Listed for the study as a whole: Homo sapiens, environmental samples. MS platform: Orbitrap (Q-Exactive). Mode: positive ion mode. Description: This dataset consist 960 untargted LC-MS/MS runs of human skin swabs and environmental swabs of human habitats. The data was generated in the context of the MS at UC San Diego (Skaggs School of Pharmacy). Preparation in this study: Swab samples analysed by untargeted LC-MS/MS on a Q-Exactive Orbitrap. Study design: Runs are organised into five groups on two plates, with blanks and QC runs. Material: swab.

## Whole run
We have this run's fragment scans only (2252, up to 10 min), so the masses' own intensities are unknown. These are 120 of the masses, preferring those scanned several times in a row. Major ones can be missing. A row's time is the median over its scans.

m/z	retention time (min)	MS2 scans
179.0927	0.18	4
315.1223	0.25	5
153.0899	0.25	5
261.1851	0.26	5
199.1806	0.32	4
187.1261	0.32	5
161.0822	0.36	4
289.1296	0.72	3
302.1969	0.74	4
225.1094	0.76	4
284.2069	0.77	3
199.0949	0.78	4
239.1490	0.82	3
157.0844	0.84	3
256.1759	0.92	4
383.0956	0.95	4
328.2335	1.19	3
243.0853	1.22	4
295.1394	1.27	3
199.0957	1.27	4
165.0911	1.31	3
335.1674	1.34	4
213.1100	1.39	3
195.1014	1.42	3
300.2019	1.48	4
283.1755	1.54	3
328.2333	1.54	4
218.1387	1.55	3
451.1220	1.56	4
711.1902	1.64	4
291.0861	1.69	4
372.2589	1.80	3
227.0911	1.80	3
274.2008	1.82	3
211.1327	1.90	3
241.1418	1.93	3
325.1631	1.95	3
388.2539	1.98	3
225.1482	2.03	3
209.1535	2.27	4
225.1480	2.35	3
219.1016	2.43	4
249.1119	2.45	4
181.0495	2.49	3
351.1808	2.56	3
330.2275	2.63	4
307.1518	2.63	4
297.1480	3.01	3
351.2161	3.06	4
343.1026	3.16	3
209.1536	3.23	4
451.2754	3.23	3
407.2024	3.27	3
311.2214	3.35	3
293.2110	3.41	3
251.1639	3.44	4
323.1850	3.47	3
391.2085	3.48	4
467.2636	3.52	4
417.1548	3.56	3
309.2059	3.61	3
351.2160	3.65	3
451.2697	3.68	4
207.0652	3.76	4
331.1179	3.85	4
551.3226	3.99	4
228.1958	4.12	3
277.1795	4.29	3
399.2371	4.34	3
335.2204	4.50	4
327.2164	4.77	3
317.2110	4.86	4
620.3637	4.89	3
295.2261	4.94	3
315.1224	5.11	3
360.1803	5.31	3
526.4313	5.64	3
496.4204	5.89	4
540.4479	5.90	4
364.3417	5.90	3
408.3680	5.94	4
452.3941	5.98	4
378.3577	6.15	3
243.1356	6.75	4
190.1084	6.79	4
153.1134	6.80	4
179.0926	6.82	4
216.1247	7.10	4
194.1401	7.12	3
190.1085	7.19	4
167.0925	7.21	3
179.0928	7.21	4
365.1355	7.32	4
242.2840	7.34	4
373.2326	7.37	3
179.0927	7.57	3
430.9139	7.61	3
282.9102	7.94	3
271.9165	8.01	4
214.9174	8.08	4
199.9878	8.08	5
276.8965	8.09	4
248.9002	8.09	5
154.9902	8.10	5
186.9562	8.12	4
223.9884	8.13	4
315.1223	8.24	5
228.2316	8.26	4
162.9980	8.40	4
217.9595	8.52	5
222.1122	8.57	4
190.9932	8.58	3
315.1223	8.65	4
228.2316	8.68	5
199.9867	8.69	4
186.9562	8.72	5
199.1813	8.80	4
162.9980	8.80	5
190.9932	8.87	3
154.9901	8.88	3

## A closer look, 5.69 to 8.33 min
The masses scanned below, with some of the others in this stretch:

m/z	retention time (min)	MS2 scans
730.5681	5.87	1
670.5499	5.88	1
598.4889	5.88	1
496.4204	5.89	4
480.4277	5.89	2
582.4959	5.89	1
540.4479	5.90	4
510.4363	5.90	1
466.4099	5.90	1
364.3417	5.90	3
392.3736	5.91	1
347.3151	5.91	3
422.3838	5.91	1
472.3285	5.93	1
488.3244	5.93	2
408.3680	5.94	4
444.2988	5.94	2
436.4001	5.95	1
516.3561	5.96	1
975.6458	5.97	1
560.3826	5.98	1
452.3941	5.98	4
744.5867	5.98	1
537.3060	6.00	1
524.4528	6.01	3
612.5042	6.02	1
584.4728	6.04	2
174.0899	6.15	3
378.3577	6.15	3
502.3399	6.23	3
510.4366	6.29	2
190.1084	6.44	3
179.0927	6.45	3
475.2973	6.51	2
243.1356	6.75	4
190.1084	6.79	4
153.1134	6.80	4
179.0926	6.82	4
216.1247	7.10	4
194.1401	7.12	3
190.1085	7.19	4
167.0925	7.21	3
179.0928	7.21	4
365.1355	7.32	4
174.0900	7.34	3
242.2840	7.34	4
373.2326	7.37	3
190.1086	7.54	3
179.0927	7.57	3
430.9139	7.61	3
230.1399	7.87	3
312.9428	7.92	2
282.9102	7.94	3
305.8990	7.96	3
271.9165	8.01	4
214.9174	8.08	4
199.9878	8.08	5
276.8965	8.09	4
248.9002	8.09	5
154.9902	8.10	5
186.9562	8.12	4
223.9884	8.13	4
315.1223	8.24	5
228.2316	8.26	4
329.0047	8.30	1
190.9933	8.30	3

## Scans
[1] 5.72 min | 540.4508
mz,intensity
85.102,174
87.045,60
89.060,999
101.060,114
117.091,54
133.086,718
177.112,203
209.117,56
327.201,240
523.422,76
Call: [M+NH4]+ of C28H58O8; a weak lead is CCCCCCCCCCCCCCOCCOCCOCCOCCOCCOCCOCCO or something close to it. Class: Organooxygen compounds.
Peak assignments: 85.102 = C6H13+; 87.045 = C4H7O2+; 101.060 = C5H9O2+; 117.091 = C6H13O2+; 209.117 = C12H17O3+; 327.201 = C14H31O8+; 523.422 = C28H59O8+ (NH3 lost)

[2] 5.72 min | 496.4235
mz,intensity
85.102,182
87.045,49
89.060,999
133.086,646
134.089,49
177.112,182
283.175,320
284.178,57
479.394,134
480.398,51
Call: Likely formula C26H54O7 ([M+NH4]+, ion C26H58NO7+). This scan alone may not settle the call.
Peak assignments: 85.102 = C6H13+; 87.045 = C4H7O2+; 283.175 = C12H27O7+; 479.394 = C26H55O7+ (NH3 lost)
Chance of each structure for C26H54O7 [M+NH4]+: 3,6,9,12,15,18-Hexaoxadotriacontan-1-ol, CCCCCCCCCCCCCCOCCOCCOCCOCCOCCOCCO (25%); CCCCCCCCCCCCC(C)OCCOCCOCCOCCOCCOCCO (in silico) (5%); not listed (70%)

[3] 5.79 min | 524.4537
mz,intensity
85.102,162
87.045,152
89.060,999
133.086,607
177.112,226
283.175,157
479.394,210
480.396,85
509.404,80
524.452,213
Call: Likely formula C28H58O7 ([M+NH4]+, ion C28H62NO7+).
Peak assignments: 85.102 = C6H13+; 87.045 = C4H7O2+; 283.175 = C12H27O7+; 479.394 = C26H55O7+ (C2H7N lost); 524.452 = C28H62NO7+ (precursor)
Chance of each structure for C28H58O7 [M+NH4]+: CCCCCCCCCCCCCCCCOCCOCCOCCOCCOCCOCCO (50%); not listed (50%)

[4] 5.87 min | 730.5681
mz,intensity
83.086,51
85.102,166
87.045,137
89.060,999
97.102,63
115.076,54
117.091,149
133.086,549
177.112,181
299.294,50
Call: [M+NH4]+ of C37H76O12; a weak lead is CCCCCCCCCCCCCCCOCCOCCOCCOCCOCCOCCOCCOCCOCCOCCOCCO or something close to it. Class: Organooxygen compounds.
Peak assignments: 83.086 = C6H11+; 85.102 = C6H13+; 87.045 = C4H7O2+; 89.060 = C4H9O2+; 97.102 = C7H13+; 115.076 = C6H11O2+; 117.091 = C6H13O2+; 133.086 = C6H13O3+; 177.112 = C8H17O4+; 299.294 = C19H39O2+
Chance of each structure for C37H76O12 [M+NH4]+: CCCCCCCCCCCCCCCOCCOCCOCCOCCOCCOCCOCCOCCOCCOCCOCCO (41%); not listed (59%)

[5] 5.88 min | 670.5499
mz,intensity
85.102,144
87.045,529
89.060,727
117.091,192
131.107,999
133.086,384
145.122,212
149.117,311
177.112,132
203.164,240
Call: Ion formula probably C35H76NO10+. This scan alone may not settle the call.
Peak assignments: 85.102 = C6H13+; 87.045 = C4H7O2+; 117.091 = C6H13O2+; 131.107 = C7H15O2+; 145.122 = C8H17O2+; 149.117 = C7H17O3+; 203.164 = C11H23O3+

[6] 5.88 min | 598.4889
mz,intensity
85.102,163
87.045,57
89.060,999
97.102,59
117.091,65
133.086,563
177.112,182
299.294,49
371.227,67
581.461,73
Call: [M+NH4]+ of C31H64O9; a weak lead is CCCCCCCCCCCCCCCOCCOCCOCCOCCOCCOCCOCCOCCO or something close to it.
Peak assignments: 85.102 = C6H13+; 87.045 = C4H7O2+; 97.102 = C7H13+; 117.091 = C6H13O2+; 299.294 = C19H39O2+; 371.227 = C16H35O9+; 581.461 = C31H65O9+ (NH3 lost)

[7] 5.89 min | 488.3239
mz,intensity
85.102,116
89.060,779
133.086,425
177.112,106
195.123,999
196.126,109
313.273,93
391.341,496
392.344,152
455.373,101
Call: Likely CCCCCCCCCCCCCCOCCOCCOCCOCCOS(=O)(=O)O or a close isomer (C22H46O8S, [M+NH4]+).
Peak assignments: 85.102 = C6H13+; 89.060 = C4H9O2+; 133.086 = C6H13O3+; 177.112 = C8H17O4+; 195.123 = C8H19O5+; 313.273 = C19H37O3+; 391.341 = C22H47O5+ (H3NO3S lost)

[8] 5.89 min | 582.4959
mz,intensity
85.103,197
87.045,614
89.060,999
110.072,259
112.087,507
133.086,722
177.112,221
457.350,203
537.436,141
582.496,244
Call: Ion formula probably C31H68NO8+. This scan alone may not settle the call.
Peak assignments: 87.045 = C4H7O2+; 537.436 = C29H61O8+ (C2H7N lost); 582.496 = C31H68NO8+ (precursor)
Chance of each structure for C31H64O8 [M+NH4]+: CCCCCCCCCCCCCCCCCOCCOCCOCCOCCOCCOCCOCCO (29%); not listed (71%)

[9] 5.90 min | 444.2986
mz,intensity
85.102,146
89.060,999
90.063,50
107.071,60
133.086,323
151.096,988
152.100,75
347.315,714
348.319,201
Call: Likely 2-[2-(2-tetradecoxyethoxy)ethoxy]ethyl hydrogen sulfate, CCCCCCCCCCCCCCOCCOCCOCCOS(=O)(=O)O or a close isomer (C20H42O7S, [M+NH4]+).
Peak assignments: 85.102 = C6H13+; 89.060 = C4H9O2+; 107.071 = C4H11O3+; 133.086 = C6H13O3+; 151.096 = C6H15O4+; 347.315 = C20H43O4+ (H3NO3S lost)

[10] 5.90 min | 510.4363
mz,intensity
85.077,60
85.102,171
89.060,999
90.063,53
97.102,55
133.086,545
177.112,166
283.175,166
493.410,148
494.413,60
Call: [M+NH4]+ of C27H56O7; a weak lead is CCCCCCCCCCCCCCCOCCOCCOCCOCCOCCOCCO or something close to it.
Peak assignments: 85.102 = C6H13+; 97.102 = C7H13+; 283.175 = C12H27O7+; 493.410 = C27H57O7+ (NH3 lost)

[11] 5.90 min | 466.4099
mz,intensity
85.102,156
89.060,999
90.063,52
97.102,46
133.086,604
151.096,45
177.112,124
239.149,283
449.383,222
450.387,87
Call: [M+NH4]+ of C25H52O6; a weak lead is CCCCCCCCCCCCCCCOCCOCCOCCOCCOCCO or something close to it.
Peak assignments: 85.102 = C6H13+; 97.102 = C7H13+; 151.096 = C6H15O4+; 239.149 = C10H23O6+; 449.383 = C25H53O6+ (NH3 lost)

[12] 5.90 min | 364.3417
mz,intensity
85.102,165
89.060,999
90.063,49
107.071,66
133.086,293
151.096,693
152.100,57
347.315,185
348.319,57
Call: [M+NH4]+ of C20H42O4; a weak lead is 2-[2-(2-tetradecoxyethoxy)ethoxy]ethanol, CCCCCCCCCCCCCCOCCOCCOCCO or something close to it. Class: Organooxygen compounds.
Peak assignments: 85.102 = C6H13+; 107.071 = C4H11O3+; 151.096 = C6H15O4+; 347.315 = C20H43O4+ (NH3 lost)

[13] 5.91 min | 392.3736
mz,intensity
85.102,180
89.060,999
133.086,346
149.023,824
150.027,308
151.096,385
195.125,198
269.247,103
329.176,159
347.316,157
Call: Likely formula C22H46O4 ([M+NH4]+, ion C22H50NO4+).
Peak assignments: 85.102 = C6H13+; 151.096 = C6H15O4+; 347.316 = C20H43O4+ (C2H7N lost)
Chance of each structure for C22H46O4 [M+NH4]+: 2-[2-(2-hexadecoxyethoxy)ethoxy]ethanol, CCCCCCCCCCCCCCCCOCCOCCOCCO (41%); not listed (59%)

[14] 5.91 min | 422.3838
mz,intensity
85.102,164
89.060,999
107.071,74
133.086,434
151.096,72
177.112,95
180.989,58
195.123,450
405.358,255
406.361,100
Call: [M+NH4]+ of C23H48O5; a weak lead is 2-[2-[2-(2-pentadecoxyethoxy)ethoxy]ethoxy]ethanol, CCCCCCCCCCCCCCCOCCOCCOCCOCCO or something close to it.
Peak assignments: 85.102 = C6H13+; 107.071 = C4H11O3+; 151.096 = C6H15O4+; 195.123 = C8H19O5+; 405.358 = C23H49O5+ (NH3 lost)

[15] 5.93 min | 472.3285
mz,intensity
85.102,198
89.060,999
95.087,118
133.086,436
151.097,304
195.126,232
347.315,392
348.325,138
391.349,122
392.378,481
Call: Small ions: 89.060 C4H9O2+, 85.102 C6H13+. Possible markers: 89.060 (polyethylene glycol unit).

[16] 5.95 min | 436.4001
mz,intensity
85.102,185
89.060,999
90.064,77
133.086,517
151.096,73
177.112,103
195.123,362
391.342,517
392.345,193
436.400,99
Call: [M+NH4]+ of C24H50O5; a weak lead is 2-[2-[2-(2-hexadecoxyethoxy)ethoxy]ethoxy]ethanol, CCCCCCCCCCCCCCCCOCCOCCOCCOCCO or something close to it.
Peak assignments: 85.102 = C6H13+; 151.096 = C6H15O4+; 195.123 = C8H19O5+; 391.342 = C22H47O5+ (C2H7N lost); 436.400 = C24H54NO5+ (precursor)

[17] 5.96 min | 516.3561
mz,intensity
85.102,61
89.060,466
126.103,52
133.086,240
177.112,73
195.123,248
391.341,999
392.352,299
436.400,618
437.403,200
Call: Ion formula probably C24H54NO8S+. This spectrum alone may not be enough to confirm it.
Peak assignments: 85.102 = C6H13+; 89.060 = C4H9O2+; 133.086 = C6H13O3+; 177.112 = C8H17O4+; 195.123 = C8H19O5+; 391.341 = C22H47O5+ (C2H7NO3S lost)

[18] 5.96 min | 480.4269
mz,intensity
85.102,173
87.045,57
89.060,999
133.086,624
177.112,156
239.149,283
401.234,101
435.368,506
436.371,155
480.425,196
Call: [M+NH4]+ of C26H54O6; a weak lead is 2-[2-[2-[2-(2-hexadecoxyethoxy)ethoxy]ethoxy]ethoxy]ethanol, CCCCCCCCCCCCCCCCOCCOCCOCCOCCOCCO or something close to it.
Peak assignments: 85.102 = C6H13+; 239.149 = C10H23O6+; 435.368 = C24H51O6+ (C2H7N lost); 480.425 = C26H58NO6+ (precursor)

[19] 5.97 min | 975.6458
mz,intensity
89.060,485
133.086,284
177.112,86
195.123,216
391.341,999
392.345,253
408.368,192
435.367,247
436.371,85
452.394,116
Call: Small ions: 89.060 C4H9O2+. Possible markers: 89.060 (polyethylene glycol unit).

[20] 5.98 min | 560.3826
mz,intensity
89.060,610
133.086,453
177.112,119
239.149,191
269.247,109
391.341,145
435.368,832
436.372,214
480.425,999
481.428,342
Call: Mass differences fit SO3 to 480.425. Small ions: 89.060 C4H9O2+. Possible markers: 89.060 (polyethylene glycol unit).

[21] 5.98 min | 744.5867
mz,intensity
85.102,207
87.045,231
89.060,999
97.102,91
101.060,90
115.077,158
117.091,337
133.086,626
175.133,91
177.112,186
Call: [M+NH4]+ of C38H78O12; a weak lead is CCCCCCCCCCCCCCCCOCCOCCOCCOCCOCCOCCOCCOCCOCCOCCOCCO or something close to it.
Peak assignments: 85.102 = C6H13+; 87.045 = C4H7O2+; 89.060 = C4H9O2+; 97.102 = C7H13+; 101.060 = C5H9O2+; 117.091 = C6H13O2+; 133.086 = C6H13O3+; 175.133 = C9H19O3+; 177.112 = C8H17O4+

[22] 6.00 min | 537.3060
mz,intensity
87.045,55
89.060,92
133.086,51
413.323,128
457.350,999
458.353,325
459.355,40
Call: Likely CCCCCCCCCCCCCCOCCOCCOCCOCCOCCOS(=O)(=O)O or a close isomer (C24H50O9S, [M+Na]+). Class: Organic sulfuric acids and derivatives.
Peak assignments: 87.045 = C4H7O2+; 89.060 = C4H9O2+; 133.086 = C6H13O3+; 413.323 = C22H46NaO5+ (C2H4O4S lost); 457.350 = C24H50NaO6+ (SO3 lost)

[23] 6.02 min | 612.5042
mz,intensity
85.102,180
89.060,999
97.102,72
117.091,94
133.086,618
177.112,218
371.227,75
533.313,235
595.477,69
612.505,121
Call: Likely formula C32H66O9 ([M+NH4]+, ion C32H70NO9+). Class: Organooxygen compounds.
Peak assignments: 85.102 = C6H13+; 97.102 = C7H13+; 117.091 = C6H13O2+; 371.227 = C16H35O9+; 595.477 = C32H67O9+ (NH3 lost); 612.505 = C32H70NO9+ (precursor)
Chance of each structure for C32H66O9 [M+NH4]+: CCCCCCCCCCCCCCCCOCCOCCOCCOCCOCCOCCOCCOCCO (43%); not listed (57%)

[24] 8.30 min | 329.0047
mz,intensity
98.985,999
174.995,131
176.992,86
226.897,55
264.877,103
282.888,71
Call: Reads as inorganic or metal-containing ion.

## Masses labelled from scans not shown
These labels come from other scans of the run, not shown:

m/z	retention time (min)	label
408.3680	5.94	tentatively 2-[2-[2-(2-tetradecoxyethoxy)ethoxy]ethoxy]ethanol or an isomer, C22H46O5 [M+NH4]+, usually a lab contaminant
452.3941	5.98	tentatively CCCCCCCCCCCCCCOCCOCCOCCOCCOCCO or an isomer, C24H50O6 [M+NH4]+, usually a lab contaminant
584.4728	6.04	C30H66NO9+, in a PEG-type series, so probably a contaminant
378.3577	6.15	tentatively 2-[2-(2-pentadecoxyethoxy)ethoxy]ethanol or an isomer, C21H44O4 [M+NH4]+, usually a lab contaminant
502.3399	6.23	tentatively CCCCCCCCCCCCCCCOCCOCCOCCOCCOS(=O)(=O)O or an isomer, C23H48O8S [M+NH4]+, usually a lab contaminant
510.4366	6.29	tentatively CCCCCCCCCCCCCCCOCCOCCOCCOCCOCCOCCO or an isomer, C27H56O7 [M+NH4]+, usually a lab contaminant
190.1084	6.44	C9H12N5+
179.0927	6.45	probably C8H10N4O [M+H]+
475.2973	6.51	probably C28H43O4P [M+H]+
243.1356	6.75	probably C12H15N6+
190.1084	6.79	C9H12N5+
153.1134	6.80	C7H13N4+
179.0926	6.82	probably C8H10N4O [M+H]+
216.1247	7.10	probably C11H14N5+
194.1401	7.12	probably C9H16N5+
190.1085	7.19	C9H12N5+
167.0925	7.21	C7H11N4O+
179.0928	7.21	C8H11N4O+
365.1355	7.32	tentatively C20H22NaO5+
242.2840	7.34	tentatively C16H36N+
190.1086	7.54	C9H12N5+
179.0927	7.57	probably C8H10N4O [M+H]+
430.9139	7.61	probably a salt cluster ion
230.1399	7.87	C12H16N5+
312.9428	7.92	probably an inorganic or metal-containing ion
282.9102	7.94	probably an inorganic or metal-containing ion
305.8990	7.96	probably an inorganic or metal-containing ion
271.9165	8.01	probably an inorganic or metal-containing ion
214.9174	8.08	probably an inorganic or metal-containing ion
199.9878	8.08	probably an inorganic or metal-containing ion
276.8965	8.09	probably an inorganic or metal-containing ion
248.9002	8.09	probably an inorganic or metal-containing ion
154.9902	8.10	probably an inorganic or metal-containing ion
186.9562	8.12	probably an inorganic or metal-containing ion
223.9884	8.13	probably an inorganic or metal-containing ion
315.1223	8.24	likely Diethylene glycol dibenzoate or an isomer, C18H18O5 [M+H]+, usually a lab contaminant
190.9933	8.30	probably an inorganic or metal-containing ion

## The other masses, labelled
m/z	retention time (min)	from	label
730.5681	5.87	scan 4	tentatively CCCCCCCCCCCCCCCOCCOCCOCCOCCOCCOCCOCCOCCOCCOCCOCCO or an isomer, C37H76O12 [M+NH4]+, usually a lab contaminant
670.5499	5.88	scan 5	tentatively C35H76NO10+
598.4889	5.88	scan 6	tentatively CCCCCCCCCCCCCCCOCCOCCOCCOCCOCCOCCOCCOCCO or an isomer, C31H64O9 [M+NH4]+, usually a lab contaminant
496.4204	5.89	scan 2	probably C26H54O7 [M+NH4]+, in a PEG-type series, so probably a contaminant
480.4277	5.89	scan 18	tentatively 2-[2-[2-[2-(2-hexadecoxyethoxy)ethoxy]ethoxy]ethoxy]ethanol or an isomer, C26H54O6 [M+NH4]+, usually a lab contaminant
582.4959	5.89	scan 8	tentatively C31H68NO8+
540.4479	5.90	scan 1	tentatively CCCCCCCCCCCCCCOCCOCCOCCOCCOCCOCCOCCO or an isomer, C28H58O8 [M+NH4]+, usually a lab contaminant
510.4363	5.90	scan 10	tentatively CCCCCCCCCCCCCCCOCCOCCOCCOCCOCCOCCO or an isomer, C27H56O7 [M+NH4]+, usually a lab contaminant
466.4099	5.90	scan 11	tentatively CCCCCCCCCCCCCCCOCCOCCOCCOCCOCCO or an isomer, C25H52O6 [M+NH4]+, usually a lab contaminant
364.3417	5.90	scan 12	tentatively 2-[2-(2-tetradecoxyethoxy)ethoxy]ethanol or an isomer, C20H42O4 [M+NH4]+, usually a lab contaminant
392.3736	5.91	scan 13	probably C22H46O4 [M+NH4]+, in a PEG-type series, so probably a contaminant
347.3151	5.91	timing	probably [M+H]+ of the molecule that gives 364.3417 (tentatively 2-[2-(2-tetradecoxyethoxy)ethoxy]ethanol or an isomer), usually a lab contaminant
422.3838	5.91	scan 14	tentatively 2-[2-[2-(2-pentadecoxyethoxy)ethoxy]ethoxy]ethanol or an isomer, C23H48O5 [M+NH4]+, usually a lab contaminant
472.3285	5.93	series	likely an ethoxylated polymer, one of a series with steps of C2H4O
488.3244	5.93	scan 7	likely CCCCCCCCCCCCCCOCCOCCOCCOCCOS(=O)(=O)O or an isomer, C22H46O8S [M+NH4]+, usually a lab contaminant
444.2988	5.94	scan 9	likely 2-[2-(2-tetradecoxyethoxy)ethoxy]ethyl hydrogen sulfate or an isomer, C20H42O7S [M+NH4]+, usually a lab contaminant
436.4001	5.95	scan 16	tentatively 2-[2-[2-(2-hexadecoxyethoxy)ethoxy]ethoxy]ethanol or an isomer, C24H50O5 [M+NH4]+, usually a lab contaminant
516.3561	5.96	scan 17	tentatively C24H54NO8S+, in a PEG-type series, so probably a contaminant
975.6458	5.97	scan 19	unlabelled
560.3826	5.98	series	likely an ethoxylated polymer, one of a series with steps of C2H4O
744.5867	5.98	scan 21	tentatively CCCCCCCCCCCCCCCCOCCOCCOCCOCCOCCOCCOCCOCCOCCOCCOCCO or an isomer, C38H78O12 [M+NH4]+, usually a lab contaminant
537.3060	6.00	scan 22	likely CCCCCCCCCCCCCCOCCOCCOCCOCCOCCOS(=O)(=O)O or an isomer, C24H50O9S [M+Na]+, usually a lab contaminant
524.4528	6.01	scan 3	probably C28H58O7 [M+NH4]+, in a PEG-type series, so probably a contaminant
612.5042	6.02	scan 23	probably C32H66O9 [M+NH4]+, in a PEG-type series, so probably a contaminant
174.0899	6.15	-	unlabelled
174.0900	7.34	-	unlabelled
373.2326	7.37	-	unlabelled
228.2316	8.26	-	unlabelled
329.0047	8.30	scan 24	probably an inorganic or metal-containing ion

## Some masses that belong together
- At 5.90 min, 2 masses probably come from one molecule, tentatively 2-[2-(2-tetradecoxyethoxy)ethoxy]ethanol or an isomer (C20H42O4), usually a lab contaminant: 364.3417 [M+NH4]+ and 347.3151 [M+H]+.